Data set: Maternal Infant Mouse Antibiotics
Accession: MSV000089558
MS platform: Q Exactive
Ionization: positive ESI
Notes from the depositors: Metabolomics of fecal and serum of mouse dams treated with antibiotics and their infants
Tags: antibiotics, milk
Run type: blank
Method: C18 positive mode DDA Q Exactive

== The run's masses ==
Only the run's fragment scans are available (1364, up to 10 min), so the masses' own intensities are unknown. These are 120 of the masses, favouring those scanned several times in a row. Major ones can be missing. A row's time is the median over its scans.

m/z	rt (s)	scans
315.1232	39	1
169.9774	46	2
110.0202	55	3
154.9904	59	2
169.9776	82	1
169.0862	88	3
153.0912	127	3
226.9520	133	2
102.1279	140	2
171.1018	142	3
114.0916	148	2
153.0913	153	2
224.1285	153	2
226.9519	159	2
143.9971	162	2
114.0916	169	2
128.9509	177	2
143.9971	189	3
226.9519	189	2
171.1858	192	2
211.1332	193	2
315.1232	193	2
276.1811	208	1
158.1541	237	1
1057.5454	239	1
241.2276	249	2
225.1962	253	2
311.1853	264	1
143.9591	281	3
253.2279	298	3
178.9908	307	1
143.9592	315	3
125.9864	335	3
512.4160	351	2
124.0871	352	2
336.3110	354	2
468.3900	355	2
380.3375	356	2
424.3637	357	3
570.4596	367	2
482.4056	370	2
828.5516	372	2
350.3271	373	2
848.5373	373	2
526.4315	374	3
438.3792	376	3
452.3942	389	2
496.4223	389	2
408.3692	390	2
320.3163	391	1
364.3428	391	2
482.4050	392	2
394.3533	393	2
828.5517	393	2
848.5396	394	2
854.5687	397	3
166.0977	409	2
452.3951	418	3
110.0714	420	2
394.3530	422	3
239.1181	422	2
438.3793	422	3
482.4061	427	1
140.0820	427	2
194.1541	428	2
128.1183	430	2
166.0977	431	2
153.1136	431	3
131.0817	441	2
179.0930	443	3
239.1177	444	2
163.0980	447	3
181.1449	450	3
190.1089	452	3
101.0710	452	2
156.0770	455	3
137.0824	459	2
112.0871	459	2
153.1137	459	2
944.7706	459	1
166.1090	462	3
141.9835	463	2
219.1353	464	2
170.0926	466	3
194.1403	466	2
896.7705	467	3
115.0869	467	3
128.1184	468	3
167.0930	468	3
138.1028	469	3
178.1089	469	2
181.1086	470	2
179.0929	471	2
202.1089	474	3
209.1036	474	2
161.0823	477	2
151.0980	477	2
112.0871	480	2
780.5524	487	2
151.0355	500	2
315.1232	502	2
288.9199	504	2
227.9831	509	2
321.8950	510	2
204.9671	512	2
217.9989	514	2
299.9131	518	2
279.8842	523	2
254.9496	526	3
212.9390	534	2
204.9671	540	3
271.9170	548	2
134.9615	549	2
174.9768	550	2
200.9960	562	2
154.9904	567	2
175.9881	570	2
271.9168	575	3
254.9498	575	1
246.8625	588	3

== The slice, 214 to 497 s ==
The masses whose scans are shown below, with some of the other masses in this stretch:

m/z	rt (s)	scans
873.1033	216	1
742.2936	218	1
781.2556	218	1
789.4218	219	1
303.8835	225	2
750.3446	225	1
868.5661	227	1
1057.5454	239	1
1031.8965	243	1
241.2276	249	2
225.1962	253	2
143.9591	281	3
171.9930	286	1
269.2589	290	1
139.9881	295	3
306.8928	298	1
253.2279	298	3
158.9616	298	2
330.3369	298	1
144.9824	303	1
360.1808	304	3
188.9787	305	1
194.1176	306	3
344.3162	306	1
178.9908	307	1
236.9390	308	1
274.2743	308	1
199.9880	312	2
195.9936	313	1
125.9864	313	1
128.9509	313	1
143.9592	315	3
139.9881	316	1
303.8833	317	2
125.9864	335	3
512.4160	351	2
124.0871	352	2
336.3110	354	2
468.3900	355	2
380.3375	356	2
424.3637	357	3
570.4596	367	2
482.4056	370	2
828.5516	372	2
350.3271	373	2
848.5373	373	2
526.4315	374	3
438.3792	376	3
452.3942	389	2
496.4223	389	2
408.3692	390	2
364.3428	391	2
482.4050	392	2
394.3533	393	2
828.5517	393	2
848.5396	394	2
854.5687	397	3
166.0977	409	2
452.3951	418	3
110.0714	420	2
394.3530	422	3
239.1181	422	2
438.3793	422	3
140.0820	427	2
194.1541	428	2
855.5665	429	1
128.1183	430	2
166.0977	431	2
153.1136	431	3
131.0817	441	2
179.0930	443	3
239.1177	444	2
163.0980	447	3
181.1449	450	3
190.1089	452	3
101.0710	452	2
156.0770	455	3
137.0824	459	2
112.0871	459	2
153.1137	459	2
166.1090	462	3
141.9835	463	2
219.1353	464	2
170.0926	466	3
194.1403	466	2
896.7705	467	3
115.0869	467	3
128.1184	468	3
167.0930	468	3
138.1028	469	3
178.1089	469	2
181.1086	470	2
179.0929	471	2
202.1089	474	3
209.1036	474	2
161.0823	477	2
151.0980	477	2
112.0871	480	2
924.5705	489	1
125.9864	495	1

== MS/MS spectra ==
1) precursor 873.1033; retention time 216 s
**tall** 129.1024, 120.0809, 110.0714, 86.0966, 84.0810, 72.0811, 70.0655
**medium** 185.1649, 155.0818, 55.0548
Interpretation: Low-mass fragments fit 155.0818 C7H11N2O2+, 129.1024 C6H13N2O+, 120.0809 C8H10N+, 110.0714 C5H8N3+, 86.0966 C5H12N+, 84.0810 C5H10N+, 72.0811 C4H10N+, 70.0655 C4H8N+, 55.0548 C4H7+. No formula scored well. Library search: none.

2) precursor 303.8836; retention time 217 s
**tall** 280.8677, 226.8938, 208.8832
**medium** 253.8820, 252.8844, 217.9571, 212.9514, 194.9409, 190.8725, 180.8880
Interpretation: Reads as inorganic or metal-containing ion.

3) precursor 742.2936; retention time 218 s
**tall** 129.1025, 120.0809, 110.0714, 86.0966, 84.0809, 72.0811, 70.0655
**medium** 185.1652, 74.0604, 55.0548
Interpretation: Low-mass fragments fit 129.1025 C6H13N2O+, 120.0809 C8H10N+, 110.0714 C5H8N3+, 86.0966 C5H12N+, 84.0809 C5H10N+, 74.0604 C3H8NO+, 72.0811 C4H10N+, 70.0655 C4H8N+, 55.0548 C4H7+. No formula scored well. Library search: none.

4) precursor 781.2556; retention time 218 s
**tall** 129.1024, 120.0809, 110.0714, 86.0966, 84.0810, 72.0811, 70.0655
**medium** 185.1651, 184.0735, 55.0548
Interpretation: Low-mass fragments fit 129.1024 C6H13N2O+, 120.0809 C8H10N+, 110.0714 C5H8N3+, 86.0966 C5H12N+, 84.0810 C5H10N+, 72.0811 C4H10N+, 70.0655 C4H8N+, 55.0548 C4H7+. No formula scored well. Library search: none.

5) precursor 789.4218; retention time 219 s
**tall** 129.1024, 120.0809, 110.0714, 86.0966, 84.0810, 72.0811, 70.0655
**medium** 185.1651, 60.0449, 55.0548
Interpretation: Low-mass fragments fit 129.1024 C6H13N2O+, 120.0809 C8H10N+, 110.0714 C5H8N3+, 86.0966 C5H12N+, 84.0810 C5H10N+, 72.0811 C4H10N+, 70.0655 C4H8N+, 60.0449 C2H6NO+, 55.0548 C4H7+. No formula scored well. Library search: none.

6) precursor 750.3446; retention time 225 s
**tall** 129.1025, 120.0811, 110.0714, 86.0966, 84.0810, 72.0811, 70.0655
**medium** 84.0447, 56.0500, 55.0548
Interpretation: Low-mass fragments fit 129.1025 C6H13N2O+, 120.0811 C8H10N+, 110.0714 C5H8N3+, 86.0966 C5H12N+, 84.0810 C5H10N+, 84.0447 C4H6NO+, 72.0811 C4H10N+, 70.0655 C4H8N+, 56.0500 C3H6N+, 55.0548 C4H7+. No formula scored well. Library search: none.

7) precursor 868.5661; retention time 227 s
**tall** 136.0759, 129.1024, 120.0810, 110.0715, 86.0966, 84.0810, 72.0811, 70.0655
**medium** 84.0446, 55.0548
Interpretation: Low-mass fragments fit 136.0759 C8H10NO+, 129.1024 C6H13N2O+, 120.0810 C8H10N+, 110.0715 C5H8N3+, 86.0966 C5H12N+, 84.0810 C5H10N+, 84.0446 C4H6NO+, 72.0811 C4H10N+, 70.0655 C4H8N+, 55.0548 C4H7+. No formula scored well. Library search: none.

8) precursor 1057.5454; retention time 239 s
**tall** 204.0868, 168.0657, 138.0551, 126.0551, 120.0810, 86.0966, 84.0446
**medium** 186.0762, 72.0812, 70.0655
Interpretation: Low-mass fragments fit 168.0657 C8H10NO3+, 138.0551 C7H8NO2+, 126.0551 C6H8NO2+, 120.0810 C8H10N+, 86.0966 C5H12N+, 84.0446 C4H6NO+, 72.0812 C4H10N+, 70.0655 C4H8N+. No formula scored well. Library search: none.

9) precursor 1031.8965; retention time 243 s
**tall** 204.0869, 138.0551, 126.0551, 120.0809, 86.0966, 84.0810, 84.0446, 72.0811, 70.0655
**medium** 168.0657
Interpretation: Low-mass fragments fit 168.0657 C8H10NO3+, 138.0551 C7H8NO2+, 126.0551 C6H8NO2+, 120.0809 C8H10N+, 86.0966 C5H12N+, 84.0810 C5H10N+, 84.0446 C4H6NO+, 72.0811 C4H10N+, 70.0655 C4H8N+. No formula scored well. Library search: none.

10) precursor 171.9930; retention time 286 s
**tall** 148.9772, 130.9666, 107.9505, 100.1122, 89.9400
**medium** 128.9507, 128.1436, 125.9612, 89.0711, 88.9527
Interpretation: Reads as inorganic or metal-containing ion.

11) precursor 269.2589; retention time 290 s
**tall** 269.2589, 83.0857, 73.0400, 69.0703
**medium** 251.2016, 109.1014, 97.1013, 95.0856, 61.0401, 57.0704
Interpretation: C16H33N2O+; most likely C16H32N2O as [M+H]+. No structure assigned.
Peak formulas, by exact mass:
- 269.2589 C16H33N2O+ (precursor)
- 109.1014 C8H13+
- 97.1013 C7H13+
- 95.0856 C7H11+
- 83.0857 C6H11+
- 73.0400 C2H5N2O+
- 69.0703 C5H9+
- 57.0704 C4H9+

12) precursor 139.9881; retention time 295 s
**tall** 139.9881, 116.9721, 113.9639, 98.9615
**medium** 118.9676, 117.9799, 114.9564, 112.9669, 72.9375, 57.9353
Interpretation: Reads as inorganic or metal-containing ion.

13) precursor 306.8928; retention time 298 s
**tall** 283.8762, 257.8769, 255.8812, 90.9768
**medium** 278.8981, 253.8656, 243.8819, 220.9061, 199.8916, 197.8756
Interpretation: Reads as inorganic or metal-containing ion.

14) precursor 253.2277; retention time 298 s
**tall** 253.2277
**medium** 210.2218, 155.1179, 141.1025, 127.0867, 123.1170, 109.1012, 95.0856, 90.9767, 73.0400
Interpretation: Tentative composition C15H29N2O+.
Peak formulas, by exact mass:
- 253.2277 C15H29N2O+ (precursor)
- 210.2218 C14H28N+ (HNCO lost)
- 155.1179 C8H15N2O+ (C7H14 lost)
- 141.1025 C7H13N2O+
- 127.0867 C6H11N2O+
- 123.1170 C9H15+
- 109.1012 C8H13+
- 95.0856 C7H11+
- 73.0400 C2H5N2O+

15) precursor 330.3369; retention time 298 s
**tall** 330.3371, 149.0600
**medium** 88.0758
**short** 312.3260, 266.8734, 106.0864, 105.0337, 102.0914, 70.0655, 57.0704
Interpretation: C20H44NO2+; most likely C20H40O2 as [M+NH4]+. No structure assigned.

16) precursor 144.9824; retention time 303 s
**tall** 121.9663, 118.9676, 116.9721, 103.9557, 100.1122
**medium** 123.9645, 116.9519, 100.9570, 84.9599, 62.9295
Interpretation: Reads as inorganic or metal-containing ion.

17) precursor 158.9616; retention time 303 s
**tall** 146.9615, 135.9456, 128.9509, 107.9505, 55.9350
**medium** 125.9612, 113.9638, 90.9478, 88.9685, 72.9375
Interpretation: Reads as salt cluster ion.

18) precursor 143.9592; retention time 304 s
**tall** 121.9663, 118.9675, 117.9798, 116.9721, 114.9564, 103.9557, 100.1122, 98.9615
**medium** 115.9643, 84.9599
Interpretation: Reads as inorganic or metal-containing ion.

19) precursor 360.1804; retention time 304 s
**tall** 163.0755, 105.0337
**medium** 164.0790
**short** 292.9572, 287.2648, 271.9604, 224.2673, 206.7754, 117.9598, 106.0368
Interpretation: [M+NH4]+ of C20H22O5; best candidate, uncertain: Di(propylene glycol) dibenzoate, CC(COCC(C)OC(=O)c1ccccc1)OC(=O)c1ccccc1. Likely class: Benzene and substituted derivatives.
Peak formulas, by exact mass:
- 163.0755 C10H11O2+
- 105.0337 C7H5O+
Ranked candidates for C20H22O5 [M+NH4]+:
- 0.63 Di(propylene glycol) dibenzoate, CC(COCC(C)OC(=O)c1ccccc1)OC(=O)c1ccccc1
- 0.14 2-(2-benzoyloxypropoxy)propyl benzoate, CC(COC(=O)c1ccccc1)OCC(C)OC(=O)c1ccccc1
- 0.06 2-(1-benzoyloxypropan-2-yloxy)propyl benzoate, CC(COC(=O)c1ccccc1)OC(C)COC(=O)c1ccccc1
- 0.04 3-(3-benzoyloxypropoxy)propyl benzoate, O=C(OCCCOCCCOC(=O)c1ccccc1)c1ccccc1
- 0.13 not listed

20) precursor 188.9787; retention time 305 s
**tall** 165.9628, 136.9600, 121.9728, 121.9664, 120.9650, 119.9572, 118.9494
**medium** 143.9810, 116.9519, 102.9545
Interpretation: Reads as inorganic or metal-containing ion.

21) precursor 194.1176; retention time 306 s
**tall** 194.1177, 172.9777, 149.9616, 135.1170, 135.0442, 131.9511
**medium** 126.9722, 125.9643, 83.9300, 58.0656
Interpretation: Tentative composition C11H16NO2+.

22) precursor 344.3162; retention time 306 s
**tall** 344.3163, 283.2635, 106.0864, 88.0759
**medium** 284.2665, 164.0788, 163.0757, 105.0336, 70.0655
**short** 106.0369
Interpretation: [M+H]+ of C20H41NO3; a weak lead is N,N-bis(2-hydroxyethyl)hexadecanamide, CCCCCCCCCCCCCCCC(=O)N(CCO)CCO or something close to it. Likely class: Fatty Acyls.
Peak formulas, by exact mass:
- 344.3163 C20H42NO3+ (precursor)
- 283.2635 C18H35O2+ (C2H7NO lost)
- 106.0864 C4H12NO2+
- 88.0759 C4H10NO+
- 70.0655 C4H8N+

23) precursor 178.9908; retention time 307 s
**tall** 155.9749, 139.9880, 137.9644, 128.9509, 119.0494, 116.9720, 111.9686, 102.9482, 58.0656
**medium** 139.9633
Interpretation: Reads as inorganic or metal-containing ion.

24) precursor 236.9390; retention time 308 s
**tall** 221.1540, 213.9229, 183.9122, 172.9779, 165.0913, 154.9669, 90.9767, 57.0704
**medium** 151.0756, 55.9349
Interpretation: Reads as inorganic or metal-containing ion.

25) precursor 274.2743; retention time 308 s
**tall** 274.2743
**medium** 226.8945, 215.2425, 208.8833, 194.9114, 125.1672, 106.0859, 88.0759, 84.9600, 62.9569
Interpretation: Tentative composition C16H36NO2+.

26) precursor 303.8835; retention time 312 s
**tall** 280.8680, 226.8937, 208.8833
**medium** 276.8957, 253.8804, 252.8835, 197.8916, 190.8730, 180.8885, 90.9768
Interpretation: Reads as inorganic or metal-containing ion.

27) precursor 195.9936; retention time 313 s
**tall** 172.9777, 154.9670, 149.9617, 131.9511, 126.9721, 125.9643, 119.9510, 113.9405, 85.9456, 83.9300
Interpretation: Reads as inorganic or metal-containing ion.

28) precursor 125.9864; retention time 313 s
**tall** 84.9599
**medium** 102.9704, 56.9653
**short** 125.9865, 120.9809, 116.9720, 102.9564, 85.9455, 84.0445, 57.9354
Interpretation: Probably not a sample metabolite as such: calcium adduct ion, CaC3H4NO2+.

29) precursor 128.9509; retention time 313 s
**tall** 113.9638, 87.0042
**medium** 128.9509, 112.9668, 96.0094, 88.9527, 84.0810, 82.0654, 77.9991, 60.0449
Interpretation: No formula scored well. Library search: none.

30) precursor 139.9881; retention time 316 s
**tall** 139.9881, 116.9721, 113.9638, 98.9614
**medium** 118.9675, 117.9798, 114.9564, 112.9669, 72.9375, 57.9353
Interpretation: Reads as inorganic or metal-containing ion.

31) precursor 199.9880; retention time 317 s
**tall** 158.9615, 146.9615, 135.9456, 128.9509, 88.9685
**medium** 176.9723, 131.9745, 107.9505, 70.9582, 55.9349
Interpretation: Reads as inorganic or metal-containing ion.

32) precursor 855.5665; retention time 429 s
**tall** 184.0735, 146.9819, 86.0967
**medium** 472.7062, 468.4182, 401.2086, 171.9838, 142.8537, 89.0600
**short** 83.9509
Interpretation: Low-mass fragments fit 89.0600 C4H9O2+, 86.0967 C5H12N+. No formula scored well. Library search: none.

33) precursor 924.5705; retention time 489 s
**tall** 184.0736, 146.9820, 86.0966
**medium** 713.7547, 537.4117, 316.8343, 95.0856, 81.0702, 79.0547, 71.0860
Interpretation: Low-mass fragments fit 95.0856 C7H11+, 86.0966 C5H12N+, 81.0702 C6H9+, 79.0547 C6H7+, 71.0860 C5H11+. No formula scored well. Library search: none.

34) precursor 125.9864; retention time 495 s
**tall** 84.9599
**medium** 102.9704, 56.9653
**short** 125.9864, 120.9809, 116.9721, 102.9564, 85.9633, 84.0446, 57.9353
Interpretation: Probably not a sample metabolite as such: calcium adduct ion, CaC3H4NO2+.

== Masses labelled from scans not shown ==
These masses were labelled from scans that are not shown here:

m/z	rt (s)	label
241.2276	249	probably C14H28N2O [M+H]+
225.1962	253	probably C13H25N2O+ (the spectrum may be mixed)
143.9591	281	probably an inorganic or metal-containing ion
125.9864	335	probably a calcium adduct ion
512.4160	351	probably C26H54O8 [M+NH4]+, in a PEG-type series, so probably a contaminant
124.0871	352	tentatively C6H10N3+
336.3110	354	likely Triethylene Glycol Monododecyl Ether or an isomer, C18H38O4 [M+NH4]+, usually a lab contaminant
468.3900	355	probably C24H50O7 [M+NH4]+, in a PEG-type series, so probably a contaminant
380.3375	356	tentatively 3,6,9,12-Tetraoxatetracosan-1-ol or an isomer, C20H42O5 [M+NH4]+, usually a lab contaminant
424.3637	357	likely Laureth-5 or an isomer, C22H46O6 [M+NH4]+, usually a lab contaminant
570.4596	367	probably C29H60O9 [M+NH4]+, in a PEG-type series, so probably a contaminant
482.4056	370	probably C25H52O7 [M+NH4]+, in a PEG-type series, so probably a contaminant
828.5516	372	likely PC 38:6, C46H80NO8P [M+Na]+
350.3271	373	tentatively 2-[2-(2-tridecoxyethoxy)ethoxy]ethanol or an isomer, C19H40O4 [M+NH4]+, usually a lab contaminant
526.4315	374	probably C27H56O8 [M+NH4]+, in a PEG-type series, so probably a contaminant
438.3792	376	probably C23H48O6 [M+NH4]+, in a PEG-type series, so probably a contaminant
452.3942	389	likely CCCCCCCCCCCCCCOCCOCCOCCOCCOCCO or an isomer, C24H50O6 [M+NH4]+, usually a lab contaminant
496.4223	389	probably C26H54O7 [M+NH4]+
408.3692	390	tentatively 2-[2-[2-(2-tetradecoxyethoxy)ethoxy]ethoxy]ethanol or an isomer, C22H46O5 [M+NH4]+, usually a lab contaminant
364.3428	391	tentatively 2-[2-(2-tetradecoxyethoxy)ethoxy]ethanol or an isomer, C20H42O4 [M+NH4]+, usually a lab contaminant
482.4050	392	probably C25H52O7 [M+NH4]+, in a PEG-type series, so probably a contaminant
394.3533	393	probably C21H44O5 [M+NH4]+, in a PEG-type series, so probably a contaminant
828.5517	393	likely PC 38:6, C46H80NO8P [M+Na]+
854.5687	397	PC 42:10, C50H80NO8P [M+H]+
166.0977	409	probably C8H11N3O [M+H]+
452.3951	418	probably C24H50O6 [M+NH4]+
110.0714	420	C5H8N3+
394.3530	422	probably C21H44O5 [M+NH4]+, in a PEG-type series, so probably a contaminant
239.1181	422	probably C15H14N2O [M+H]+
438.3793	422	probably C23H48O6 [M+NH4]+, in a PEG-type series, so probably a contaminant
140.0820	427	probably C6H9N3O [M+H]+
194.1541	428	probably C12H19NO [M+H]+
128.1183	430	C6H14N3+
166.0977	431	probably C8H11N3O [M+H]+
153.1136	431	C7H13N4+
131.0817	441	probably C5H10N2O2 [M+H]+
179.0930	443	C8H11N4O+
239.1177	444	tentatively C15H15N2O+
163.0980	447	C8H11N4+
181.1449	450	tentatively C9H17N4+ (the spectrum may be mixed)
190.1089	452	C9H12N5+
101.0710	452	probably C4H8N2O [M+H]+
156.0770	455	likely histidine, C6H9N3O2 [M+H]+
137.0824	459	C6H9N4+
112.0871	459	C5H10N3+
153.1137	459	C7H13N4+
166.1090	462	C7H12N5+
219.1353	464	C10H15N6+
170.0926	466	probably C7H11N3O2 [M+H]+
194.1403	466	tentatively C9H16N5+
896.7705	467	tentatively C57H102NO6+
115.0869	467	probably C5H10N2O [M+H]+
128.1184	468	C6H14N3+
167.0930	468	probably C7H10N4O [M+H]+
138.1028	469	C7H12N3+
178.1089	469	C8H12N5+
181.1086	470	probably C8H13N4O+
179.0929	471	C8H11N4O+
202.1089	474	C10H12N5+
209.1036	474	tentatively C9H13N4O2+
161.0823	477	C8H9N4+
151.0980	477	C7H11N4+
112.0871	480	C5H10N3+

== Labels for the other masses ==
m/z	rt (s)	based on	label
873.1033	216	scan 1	no label
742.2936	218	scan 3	no label
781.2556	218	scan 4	no label
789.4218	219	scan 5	no label
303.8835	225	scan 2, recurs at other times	probably an inorganic or metal-containing ion (perhaps background, or a peak's tail)
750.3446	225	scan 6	no label
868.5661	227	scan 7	no label
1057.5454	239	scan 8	no label
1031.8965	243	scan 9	no label
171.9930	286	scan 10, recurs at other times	probably an inorganic or metal-containing ion (perhaps background, or a peak's tail)
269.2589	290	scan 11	probably C16H32N2O [M+H]+
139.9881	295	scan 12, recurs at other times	probably an inorganic or metal-containing ion (perhaps background, or a peak's tail)
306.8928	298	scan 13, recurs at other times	probably an inorganic or metal-containing ion (perhaps background, or a peak's tail)
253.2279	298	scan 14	tentatively C15H29N2O+
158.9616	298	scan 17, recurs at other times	probably a salt cluster ion (perhaps background, or a peak's tail)
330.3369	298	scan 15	probably C20H40O2 [M+NH4]+
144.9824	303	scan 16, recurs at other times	probably an inorganic or metal-containing ion (perhaps background, or a peak's tail)
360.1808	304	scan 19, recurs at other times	tentatively Di(propylene glycol) dibenzoate, C20H22O5 [M+NH4]+, usually a lab contaminant (perhaps background, or a peak's tail)
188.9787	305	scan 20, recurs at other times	probably an inorganic or metal-containing ion (perhaps background, or a peak's tail)
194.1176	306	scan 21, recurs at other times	tentatively C11H16NO2+ (perhaps background, or a peak's tail)
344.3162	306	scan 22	tentatively N,N-bis(2-hydroxyethyl)hexadecanamide or an isomer, C20H41NO3 [M+H]+, usually a lab contaminant
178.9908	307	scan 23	probably an inorganic or metal-containing ion
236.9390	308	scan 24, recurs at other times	probably an inorganic or metal-containing ion (perhaps background, or a peak's tail)
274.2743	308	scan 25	tentatively C16H36NO2+
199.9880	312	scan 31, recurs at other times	probably an inorganic or metal-containing ion (perhaps background, or a peak's tail)
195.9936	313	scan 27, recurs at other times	probably an inorganic or metal-containing ion (perhaps background, or a peak's tail)
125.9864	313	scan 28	probably a calcium adduct ion
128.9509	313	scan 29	no label
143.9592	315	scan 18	probably an inorganic or metal-containing ion
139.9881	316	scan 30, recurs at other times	probably an inorganic or metal-containing ion (perhaps background, or a peak's tail)
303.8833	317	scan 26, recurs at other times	probably an inorganic or metal-containing ion (perhaps background, or a peak's tail)
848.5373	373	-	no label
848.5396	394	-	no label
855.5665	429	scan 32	no label
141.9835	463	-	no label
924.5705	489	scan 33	no label
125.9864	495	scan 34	probably a calcium adduct ion